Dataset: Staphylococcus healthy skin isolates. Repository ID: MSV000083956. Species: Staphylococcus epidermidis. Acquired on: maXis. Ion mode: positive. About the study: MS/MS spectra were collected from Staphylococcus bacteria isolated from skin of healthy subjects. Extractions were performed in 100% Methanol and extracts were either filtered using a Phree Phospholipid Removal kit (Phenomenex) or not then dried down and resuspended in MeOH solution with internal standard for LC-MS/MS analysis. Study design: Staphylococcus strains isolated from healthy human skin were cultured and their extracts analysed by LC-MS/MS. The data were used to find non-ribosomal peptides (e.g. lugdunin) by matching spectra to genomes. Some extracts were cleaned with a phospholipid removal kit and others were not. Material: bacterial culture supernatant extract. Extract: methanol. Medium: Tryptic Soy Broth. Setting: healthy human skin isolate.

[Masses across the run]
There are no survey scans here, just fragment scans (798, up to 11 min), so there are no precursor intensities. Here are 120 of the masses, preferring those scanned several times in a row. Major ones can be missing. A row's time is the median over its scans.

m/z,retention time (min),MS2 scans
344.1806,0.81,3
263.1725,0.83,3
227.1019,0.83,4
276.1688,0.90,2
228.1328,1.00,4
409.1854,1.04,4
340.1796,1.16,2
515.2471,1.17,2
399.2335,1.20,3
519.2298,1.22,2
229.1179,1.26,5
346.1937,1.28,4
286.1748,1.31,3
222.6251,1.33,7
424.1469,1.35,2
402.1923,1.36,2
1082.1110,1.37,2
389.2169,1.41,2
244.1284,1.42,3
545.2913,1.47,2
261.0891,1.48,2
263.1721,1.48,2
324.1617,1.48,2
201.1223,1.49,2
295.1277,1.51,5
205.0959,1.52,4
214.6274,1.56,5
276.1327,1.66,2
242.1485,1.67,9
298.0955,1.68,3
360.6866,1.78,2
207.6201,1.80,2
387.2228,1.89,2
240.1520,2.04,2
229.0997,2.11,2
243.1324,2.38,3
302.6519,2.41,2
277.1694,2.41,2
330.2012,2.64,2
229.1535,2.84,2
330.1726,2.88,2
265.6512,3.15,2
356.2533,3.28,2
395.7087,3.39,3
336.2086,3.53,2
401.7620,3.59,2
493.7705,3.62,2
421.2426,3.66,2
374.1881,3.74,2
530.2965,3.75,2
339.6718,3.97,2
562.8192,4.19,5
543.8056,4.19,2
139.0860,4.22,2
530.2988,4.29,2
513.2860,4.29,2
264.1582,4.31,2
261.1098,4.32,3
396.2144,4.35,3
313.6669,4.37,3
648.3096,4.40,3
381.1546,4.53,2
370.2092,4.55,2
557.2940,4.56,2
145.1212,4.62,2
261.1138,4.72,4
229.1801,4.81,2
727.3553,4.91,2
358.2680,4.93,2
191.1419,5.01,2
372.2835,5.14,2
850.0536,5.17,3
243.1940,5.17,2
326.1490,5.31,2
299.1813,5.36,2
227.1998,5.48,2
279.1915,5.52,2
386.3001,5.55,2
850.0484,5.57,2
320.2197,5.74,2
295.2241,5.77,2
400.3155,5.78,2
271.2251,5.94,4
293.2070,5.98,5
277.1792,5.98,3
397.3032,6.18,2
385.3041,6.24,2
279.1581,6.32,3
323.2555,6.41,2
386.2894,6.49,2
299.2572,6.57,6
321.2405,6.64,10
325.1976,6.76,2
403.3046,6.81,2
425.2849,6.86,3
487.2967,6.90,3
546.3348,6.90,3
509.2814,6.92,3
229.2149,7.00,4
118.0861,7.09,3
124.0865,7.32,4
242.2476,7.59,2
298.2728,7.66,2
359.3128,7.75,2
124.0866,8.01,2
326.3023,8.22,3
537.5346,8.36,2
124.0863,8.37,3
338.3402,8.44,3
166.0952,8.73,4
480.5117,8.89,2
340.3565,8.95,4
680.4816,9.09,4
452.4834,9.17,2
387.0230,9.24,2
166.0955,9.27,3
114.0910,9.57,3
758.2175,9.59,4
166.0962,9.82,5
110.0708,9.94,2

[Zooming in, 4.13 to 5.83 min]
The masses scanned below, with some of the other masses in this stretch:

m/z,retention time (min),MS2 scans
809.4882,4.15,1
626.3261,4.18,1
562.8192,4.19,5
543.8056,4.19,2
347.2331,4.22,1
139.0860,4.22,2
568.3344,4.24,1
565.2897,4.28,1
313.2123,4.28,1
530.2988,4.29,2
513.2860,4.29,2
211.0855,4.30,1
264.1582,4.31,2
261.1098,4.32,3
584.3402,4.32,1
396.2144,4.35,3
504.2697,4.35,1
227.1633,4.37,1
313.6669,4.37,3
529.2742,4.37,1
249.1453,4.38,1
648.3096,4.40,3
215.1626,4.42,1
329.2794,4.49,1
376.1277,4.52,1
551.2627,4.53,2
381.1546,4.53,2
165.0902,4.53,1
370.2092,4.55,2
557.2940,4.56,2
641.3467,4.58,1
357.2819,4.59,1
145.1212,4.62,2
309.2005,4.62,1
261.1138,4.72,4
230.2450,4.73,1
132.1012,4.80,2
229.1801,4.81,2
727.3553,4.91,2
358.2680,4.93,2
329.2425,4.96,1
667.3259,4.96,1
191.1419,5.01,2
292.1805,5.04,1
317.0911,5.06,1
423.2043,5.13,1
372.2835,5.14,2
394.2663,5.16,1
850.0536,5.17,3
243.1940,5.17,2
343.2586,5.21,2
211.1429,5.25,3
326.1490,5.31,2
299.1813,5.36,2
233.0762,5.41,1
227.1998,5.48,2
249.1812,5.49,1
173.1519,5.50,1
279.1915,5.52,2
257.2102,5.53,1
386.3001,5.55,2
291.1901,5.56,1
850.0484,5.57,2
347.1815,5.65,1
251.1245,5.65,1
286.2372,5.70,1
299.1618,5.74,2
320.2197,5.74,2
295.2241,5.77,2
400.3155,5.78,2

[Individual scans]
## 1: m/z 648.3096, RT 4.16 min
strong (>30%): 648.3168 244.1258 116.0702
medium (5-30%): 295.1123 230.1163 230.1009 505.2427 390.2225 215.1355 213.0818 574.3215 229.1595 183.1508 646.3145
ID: C31H43N7NaO7+; most likely C31H43N7O7 as [M+Na]+. No structure assigned. Another ion of the same compound would help confirm this. Confidence 0.79.
Fragment ions: 116.0702 C5H10NO2+ | 183.1508 C10H19N2O+ | 215.1355 C8H20N2NaO3+ | 229.1595 C16H21O+

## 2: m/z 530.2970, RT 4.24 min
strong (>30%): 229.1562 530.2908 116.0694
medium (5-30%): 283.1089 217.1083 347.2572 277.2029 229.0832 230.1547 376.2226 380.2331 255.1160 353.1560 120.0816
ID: Tentative formulas, best first: C26H44NO10+, score 0.14. By mass alone: 116.0694 C5H10NO2+.

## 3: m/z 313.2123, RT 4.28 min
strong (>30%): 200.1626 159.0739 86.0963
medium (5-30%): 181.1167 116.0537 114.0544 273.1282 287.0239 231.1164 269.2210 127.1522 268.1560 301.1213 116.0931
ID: The ion is C16H29N2O4+. A better scan would help confirm this. Confidence 0.93.
Fragment ions: 86.0963 C5H12N+ | 114.0544 C5H8NO2+ | 181.1167 C6H17N2O4+ | 200.1626 C11H22NO2+ | 268.1560 C14H22NO4+ loss of C2H7N | 269.2210 C15H29N2O2+ loss of CO2

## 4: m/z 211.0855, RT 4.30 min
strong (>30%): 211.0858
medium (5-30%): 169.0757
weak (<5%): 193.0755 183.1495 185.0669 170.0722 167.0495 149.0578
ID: [M+H]+ of C13H10N2O, probably 1-acetyl beta carboline, CC(=O)c1nccc2c1[nH]c1ccccc12. Confidence 0.73.
Ranked candidates for C13H10N2O [M+H]+: 1-acetyl beta carboline, CC(=O)c1nccc2c1[nH]c1ccccc12, p=73% | 1-(9H-pyrido[3,4-b]indol-4-yl)ethanone, CC(=O)c1cncc2[nH]c3ccccc3c12, p=5% | other, p=22%
Fragment ions: 167.0495 C12H7O+ loss of CH4N2 | 169.0757 C11H9N2+ loss of C2H2O | 193.0755 C13H9N2+ loss of H2O | 211.0858 C13H11N2O+ (precursor)

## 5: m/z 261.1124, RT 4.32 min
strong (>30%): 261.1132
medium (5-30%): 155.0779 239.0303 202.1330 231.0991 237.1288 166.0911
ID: Ion formula probably C15H17O4+. A better scan would help confirm this.

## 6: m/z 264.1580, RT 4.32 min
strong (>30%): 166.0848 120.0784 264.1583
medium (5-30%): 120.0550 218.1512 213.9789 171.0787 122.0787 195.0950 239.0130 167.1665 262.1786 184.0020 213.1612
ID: C15H22NO3+; most likely C15H21NO3 as [M+H]+. No structure assigned. Confidence 0.84.
Fragment ions: 166.0848 C9H12NO2+ loss of C6H10O | 171.0787 C12H11O+ | 218.1512 C14H20NO+ loss of CH2O2 | 264.1583 C15H22NO3+ (precursor)

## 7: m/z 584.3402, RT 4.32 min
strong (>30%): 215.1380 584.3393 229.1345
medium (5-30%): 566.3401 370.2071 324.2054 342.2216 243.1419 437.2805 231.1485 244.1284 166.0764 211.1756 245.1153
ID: No annotation.

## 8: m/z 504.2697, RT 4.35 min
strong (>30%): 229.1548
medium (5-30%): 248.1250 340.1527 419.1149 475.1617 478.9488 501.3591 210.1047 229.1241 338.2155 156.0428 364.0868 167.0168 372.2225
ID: Ion formula probably C26H38N3O7+. A better scan would help confirm this. Confidence 0.75.
Ranked candidates for C26H37N3O7 [M+H]+: CCC(C)C(NC(=O)C1CCCN1C(=O)C(NC(=O)c1ccccc1OC(C)=O)C(C)CC)C(=O)O, p=12% | other, p=88%
Fragment ions: 156.0428 C10H6NO+ | 229.1241 C15H17O2+ | 229.1548 C11H21N2O3+ | 338.2155 C15H32NO7+

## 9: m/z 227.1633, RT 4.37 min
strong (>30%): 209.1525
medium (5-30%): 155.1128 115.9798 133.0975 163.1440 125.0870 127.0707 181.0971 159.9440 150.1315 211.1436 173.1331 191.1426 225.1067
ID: Ion formula probably C13H23O3+. Confidence 0.64.
Fragment ions: 173.1331 C13H17+ loss of 3 H2O | 191.1426 C13H19O+ loss of 2 H2O | 209.1525 C13H21O2+ loss of H2O

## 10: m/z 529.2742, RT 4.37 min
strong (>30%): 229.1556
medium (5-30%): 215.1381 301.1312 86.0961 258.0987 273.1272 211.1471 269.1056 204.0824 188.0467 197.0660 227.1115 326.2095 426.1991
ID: By mass alone: 86.0961 C5H12N+.

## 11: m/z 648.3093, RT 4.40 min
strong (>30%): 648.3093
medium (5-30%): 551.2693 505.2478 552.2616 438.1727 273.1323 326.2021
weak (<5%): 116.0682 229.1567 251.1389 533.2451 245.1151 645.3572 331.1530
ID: C31H43N7NaO7+; most likely C31H43N7O7 as [M+Na]+. No structure assigned. Another ion of the same compound would help confirm this. Confidence 0.72.

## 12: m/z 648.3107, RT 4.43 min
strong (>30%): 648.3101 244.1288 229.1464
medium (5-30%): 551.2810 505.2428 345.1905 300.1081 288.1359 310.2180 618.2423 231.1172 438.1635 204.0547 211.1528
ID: C31H43N7NaO7+; most likely C31H43N7O7 as [M+Na]+. No structure assigned. Another ion of the same compound would help confirm this. Confidence 0.74.
Fragment ions: 229.1464 C13H17N4+ | 648.3101 C31H43N7NaO7+ (precursor)

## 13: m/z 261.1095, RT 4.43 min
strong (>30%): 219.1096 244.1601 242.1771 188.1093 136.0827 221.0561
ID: Ion formula probably C15H17O4+. A better scan would help confirm this. Some main peaks are unassigned, so the spectrum may be mixed.

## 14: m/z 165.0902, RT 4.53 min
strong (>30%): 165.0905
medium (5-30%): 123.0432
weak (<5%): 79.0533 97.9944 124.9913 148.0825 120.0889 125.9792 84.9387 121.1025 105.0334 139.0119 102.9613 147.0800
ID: C10H13O2+; most likely C10H12O2 as [M+H]+. No structure assigned. Confidence 0.95.
Ranked candidates for C10H12O2 [M+H]+: 4-Isopropylbenzoic acid, CC(C)c1ccc(C(=O)O)cc1, p=13% | Isopropyl benzoate, CC(C)OC(=O)c1ccccc1, p=9% | Propyl benzoate, CCCOC(=O)c1ccccc1, p=7% | other, p=71%
Fragment ions: 79.0533 C6H7+ loss of C4H6O2 | 105.0334 C7H5O+ loss of C3H8O | 121.1025 C9H13+ loss of CO2 | 123.0432 C7H7O2+ loss of C3H6 | 147.0800 C10H11O+ loss of H2O | 165.0905 C10H13O2+ (precursor)

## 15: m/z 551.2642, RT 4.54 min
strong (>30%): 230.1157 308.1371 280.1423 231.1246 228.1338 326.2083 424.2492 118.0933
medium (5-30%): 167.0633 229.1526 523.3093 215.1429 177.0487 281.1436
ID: C28H35N6O6+; most likely C28H34N6O6 as [M+H]+. No structure assigned. Confidence 0.81. Likely class: Carboxylic acids and derivatives. A better scan would help confirm this.
Fragment ions: 215.1429 C15H19O+ | 228.1338 C10H18N3O3+ | 229.1526 C11H21N2O3+

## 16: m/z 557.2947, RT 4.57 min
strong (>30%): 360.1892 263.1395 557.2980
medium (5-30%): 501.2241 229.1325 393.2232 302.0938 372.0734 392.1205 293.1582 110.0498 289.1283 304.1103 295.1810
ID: C29H41N4O7+; most likely C29H40N4O7 as [M+H]+. No structure assigned. A better scan would help confirm this. Confidence 0.70.
Fragment ions: 229.1325 C14H17N2O+ | 263.1395 C14H19N2O3+ | 295.1810 C19H23N2O+ | 360.1892 C19H26N3O4+ | 557.2980 C29H41N4O7+ (precursor)

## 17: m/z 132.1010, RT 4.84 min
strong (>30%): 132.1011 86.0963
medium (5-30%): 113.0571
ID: C6H14NO2+; most likely C6H13NO2 as [M+H]+. No structure assigned. Confidence 0.92. Likely class: Carboxylic acids and derivatives. A better scan would help confirm this.
Ranked candidates for C6H13NO2 [M+H]+: Leucine, CC(C)CC(N)C(=O)O, p=44% | Isoleucine, CCC(C)C(N)C(=O)O, p=9% | other, p=47%
Fragment ions: 86.0963 C5H12N+ loss of CH2O2 | 132.1011 C6H14NO2+ (precursor)

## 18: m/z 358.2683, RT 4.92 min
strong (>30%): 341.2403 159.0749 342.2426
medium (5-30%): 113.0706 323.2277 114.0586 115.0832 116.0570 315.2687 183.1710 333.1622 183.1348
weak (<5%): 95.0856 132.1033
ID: Tentatively Citrulline-C12:0, CCCCCCCCCCCC(=O)NC(CCCNC(N)=O)C(=O)O or a related isomer (C18H35N3O4, [M+H]+). The candidate was generated in silico. Confidence 0.87. Likely class: Carboxylic acids and derivatives.
Fragment ions: 95.0856 C7H11+ | 113.0706 C5H9N2O+ | 132.1033 C6H14NO2+ | 159.0749 C6H11N2O3+ | 341.2403 C18H33N2O4+ loss of NH3

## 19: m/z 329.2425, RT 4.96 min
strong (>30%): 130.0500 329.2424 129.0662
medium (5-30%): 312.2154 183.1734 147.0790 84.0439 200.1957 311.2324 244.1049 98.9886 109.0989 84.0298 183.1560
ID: C17H33N2O4+; most likely C17H32N2O4 as [M+H]+. No structure assigned. Confidence 0.91. Likely class: Carboxylic acids and derivatives.
Fragment ions: 84.0439 C4H6NO+ | 129.0662 C5H9N2O2+ | 130.0500 C5H8NO3+ | 147.0790 C10H11O+ | 183.1734 C12H23O+ | 311.2324 C17H31N2O3+ loss of H2O | 312.2154 C17H30NO4+ loss of NH3 | 329.2424 C17H33N2O4+ (precursor)

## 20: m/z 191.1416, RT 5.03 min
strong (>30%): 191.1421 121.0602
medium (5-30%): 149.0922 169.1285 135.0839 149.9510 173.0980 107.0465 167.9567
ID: The ion is C13H19O+. A better scan would help confirm this.

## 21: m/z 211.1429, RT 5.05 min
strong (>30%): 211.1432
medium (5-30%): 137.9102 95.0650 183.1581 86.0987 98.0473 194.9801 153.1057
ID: Ion formula probably C11H19N2O2+. A better scan would help confirm this.

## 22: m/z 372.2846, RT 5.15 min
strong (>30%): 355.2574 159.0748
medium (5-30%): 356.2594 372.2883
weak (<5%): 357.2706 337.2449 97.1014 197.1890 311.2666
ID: C19H38N3O4+; most likely C19H37N3O4 as [M+H]+. No structure assigned. Confidence 0.97. Likely class: Carboxylic acids and derivatives.
Fragment ions: 159.0748 C6H11N2O3+ | 355.2574 C19H35N2O4+ loss of NH3 | 372.2883 C19H38N3O4+ (precursor)

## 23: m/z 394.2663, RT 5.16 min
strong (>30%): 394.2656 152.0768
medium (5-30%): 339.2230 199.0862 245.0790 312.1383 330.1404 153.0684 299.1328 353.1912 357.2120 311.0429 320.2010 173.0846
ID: Elutes with scan 22, and the two masses fit one molecule, C19H37N3O4, as [M+H]+ there and [M+Na]+ here. So this ion is probably C19H37N3NaO4+.

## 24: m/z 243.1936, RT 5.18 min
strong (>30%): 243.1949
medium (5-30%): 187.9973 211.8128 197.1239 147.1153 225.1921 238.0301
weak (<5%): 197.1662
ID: Ion formula probably C14H27O3+. A better scan would help confirm this.

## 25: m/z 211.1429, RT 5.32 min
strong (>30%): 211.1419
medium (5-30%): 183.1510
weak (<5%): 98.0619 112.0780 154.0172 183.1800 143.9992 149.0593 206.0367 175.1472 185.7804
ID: Ion formula probably C11H19N2O2+.

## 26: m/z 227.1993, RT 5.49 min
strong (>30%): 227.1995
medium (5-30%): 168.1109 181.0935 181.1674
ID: Ion formula probably C14H27O2+. A better scan would help confirm this.

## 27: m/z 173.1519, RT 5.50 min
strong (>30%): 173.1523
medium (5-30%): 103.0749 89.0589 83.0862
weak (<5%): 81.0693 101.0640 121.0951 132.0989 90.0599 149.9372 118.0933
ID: C10H21O2+; most likely C10H20O2 as [M+H]+. No structure assigned. Confidence 0.95.
Ranked candidates for C10H20O2 [M+H]+: Capric acid, CCCCCCCCCC(=O)O, p=29% | Methyl nonanoate, CCCCCCCCC(=O)OC, p=18% | Ethyl octanoate, CCCCCCCC(=O)OCC, p=6% | other, p=47%
Fragment ions: 81.0693 C6H9+ | 83.0862 C6H11+ loss of C4H10O2 | 103.0749 C5H11O2+ loss of C5H10 | 173.1523 C10H21O2+ (precursor)

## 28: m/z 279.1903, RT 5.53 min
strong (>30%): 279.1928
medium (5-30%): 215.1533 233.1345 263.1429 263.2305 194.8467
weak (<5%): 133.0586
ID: Ion formula probably C15H28NaO3+. Another ion of the same compound would help confirm this.

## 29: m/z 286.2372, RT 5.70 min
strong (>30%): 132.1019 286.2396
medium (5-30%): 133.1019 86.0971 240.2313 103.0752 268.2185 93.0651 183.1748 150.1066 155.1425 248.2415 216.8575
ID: C16H32NO3+; most likely C16H31NO3 as [M+H]+. No structure assigned. Confidence 0.96. Likely class: Carboxylic acids and derivatives.
Fragment ions: 86.0971 C5H12N+ | 103.0752 C5H11O2+ | 132.1019 C6H14NO2+ | 133.1019 C10H13+ | 155.1425 C10H19O+ | 183.1748 C12H23O+ | 240.2313 C15H30NO+ loss of CH2O2 | 286.2396 C16H32NO3+ (precursor)

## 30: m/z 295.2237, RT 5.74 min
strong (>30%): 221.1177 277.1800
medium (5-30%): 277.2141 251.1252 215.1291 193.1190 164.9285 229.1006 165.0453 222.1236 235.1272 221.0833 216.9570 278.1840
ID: Ion formula probably C18H31O3+. This spectrum alone may not be enough to confirm it. Some main peaks are unassigned, so the spectrum may be mixed.

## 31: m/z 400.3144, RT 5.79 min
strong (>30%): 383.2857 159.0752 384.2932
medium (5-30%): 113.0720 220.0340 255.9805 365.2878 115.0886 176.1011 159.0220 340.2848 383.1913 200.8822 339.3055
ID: C21H42N3O4+; most likely C21H41N3O4 as [M+H]+. No structure assigned. Confidence 0.95.
Ranked candidates for C21H41N3O4 [M+H]+: Citrulline-C15:0, CCCCCCCCCCCCCCC(=O)NC(CCCNC(N)=O)C(=O)O (in silico), p=9% | other, p=91%
Fragment ions: 113.0720 C5H9N2O+ | 159.0752 C6H11N2O3+ | 176.1011 C6H14N3O3+ | 340.2848 C20H38NO3+ loss of CH4N2O | 383.2857 C21H39N2O4+ loss of NH3

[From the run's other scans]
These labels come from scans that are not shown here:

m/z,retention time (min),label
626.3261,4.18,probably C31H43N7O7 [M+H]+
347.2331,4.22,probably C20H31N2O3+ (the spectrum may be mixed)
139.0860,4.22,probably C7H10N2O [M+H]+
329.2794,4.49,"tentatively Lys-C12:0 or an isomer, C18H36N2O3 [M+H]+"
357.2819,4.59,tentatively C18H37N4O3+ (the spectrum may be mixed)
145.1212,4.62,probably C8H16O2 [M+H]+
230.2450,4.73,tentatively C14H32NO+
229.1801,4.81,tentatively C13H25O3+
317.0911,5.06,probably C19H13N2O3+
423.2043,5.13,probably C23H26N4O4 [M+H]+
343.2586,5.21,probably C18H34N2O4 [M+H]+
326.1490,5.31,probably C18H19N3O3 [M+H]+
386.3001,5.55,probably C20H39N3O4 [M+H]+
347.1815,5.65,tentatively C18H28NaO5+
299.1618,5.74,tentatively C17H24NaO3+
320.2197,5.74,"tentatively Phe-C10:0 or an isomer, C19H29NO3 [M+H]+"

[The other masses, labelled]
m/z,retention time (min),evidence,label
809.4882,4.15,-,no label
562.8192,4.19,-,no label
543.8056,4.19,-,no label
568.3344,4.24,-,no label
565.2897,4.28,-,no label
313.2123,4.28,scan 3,probably C16H29N2O4+
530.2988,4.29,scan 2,no label
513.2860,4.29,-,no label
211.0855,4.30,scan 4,"likely 1-acetyl beta carboline, C13H10N2O [M+H]+"
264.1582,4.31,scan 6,probably C15H21NO3 [M+H]+
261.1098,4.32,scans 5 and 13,tentatively C15H17O4+
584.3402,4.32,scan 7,no label
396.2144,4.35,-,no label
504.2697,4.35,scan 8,tentatively C26H38N3O7+
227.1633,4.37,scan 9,tentatively C13H23O3+
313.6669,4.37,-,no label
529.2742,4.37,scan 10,no label
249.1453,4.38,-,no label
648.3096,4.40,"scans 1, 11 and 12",probably C31H43N7O7 [M+Na]+
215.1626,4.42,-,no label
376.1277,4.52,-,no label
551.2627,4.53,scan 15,probably C28H34N6O6 [M+H]+
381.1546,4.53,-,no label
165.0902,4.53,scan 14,probably C10H12O2 [M+H]+
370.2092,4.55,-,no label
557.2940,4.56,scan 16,probably C29H40N4O7 [M+H]+
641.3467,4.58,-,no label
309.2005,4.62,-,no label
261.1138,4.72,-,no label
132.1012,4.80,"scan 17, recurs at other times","probably C6H13NO2 [M+H]+ (perhaps background, or a peak's tail)"
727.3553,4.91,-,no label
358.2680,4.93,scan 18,"tentatively Citrulline-C12:0 or an isomer, C18H35N3O4 [M+H]+"
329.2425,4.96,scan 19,probably C17H32N2O4 [M+H]+
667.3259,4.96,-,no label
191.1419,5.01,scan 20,probably C13H19O+
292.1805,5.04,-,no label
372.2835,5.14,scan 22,probably C19H37N3O4 [M+H]+
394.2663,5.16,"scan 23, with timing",probably [M+Na]+ of the molecule that gives 372.2835 (C19H37N3O4)
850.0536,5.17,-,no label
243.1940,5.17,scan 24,tentatively C14H27O3+
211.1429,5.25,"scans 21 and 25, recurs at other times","tentatively C11H19N2O2+ (perhaps background, or a peak's tail)"
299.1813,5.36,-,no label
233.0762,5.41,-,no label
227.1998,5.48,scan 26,tentatively C14H27O2+
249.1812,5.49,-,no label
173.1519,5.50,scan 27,probably C10H20O2 [M+H]+
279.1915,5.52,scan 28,tentatively C15H28NaO3+
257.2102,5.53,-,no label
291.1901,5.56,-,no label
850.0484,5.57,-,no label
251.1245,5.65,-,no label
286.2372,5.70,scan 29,probably C16H31NO3 [M+H]+
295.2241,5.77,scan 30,tentatively C18H31O3+ (the spectrum may be mixed)
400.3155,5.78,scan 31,probably C21H41N3O4 [M+H]+

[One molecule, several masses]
- At 5.14 min, 2 masses probably come from one molecule, C19H37N3O4: 372.2835 [M+H]+ and 394.2663 [M+Na]+.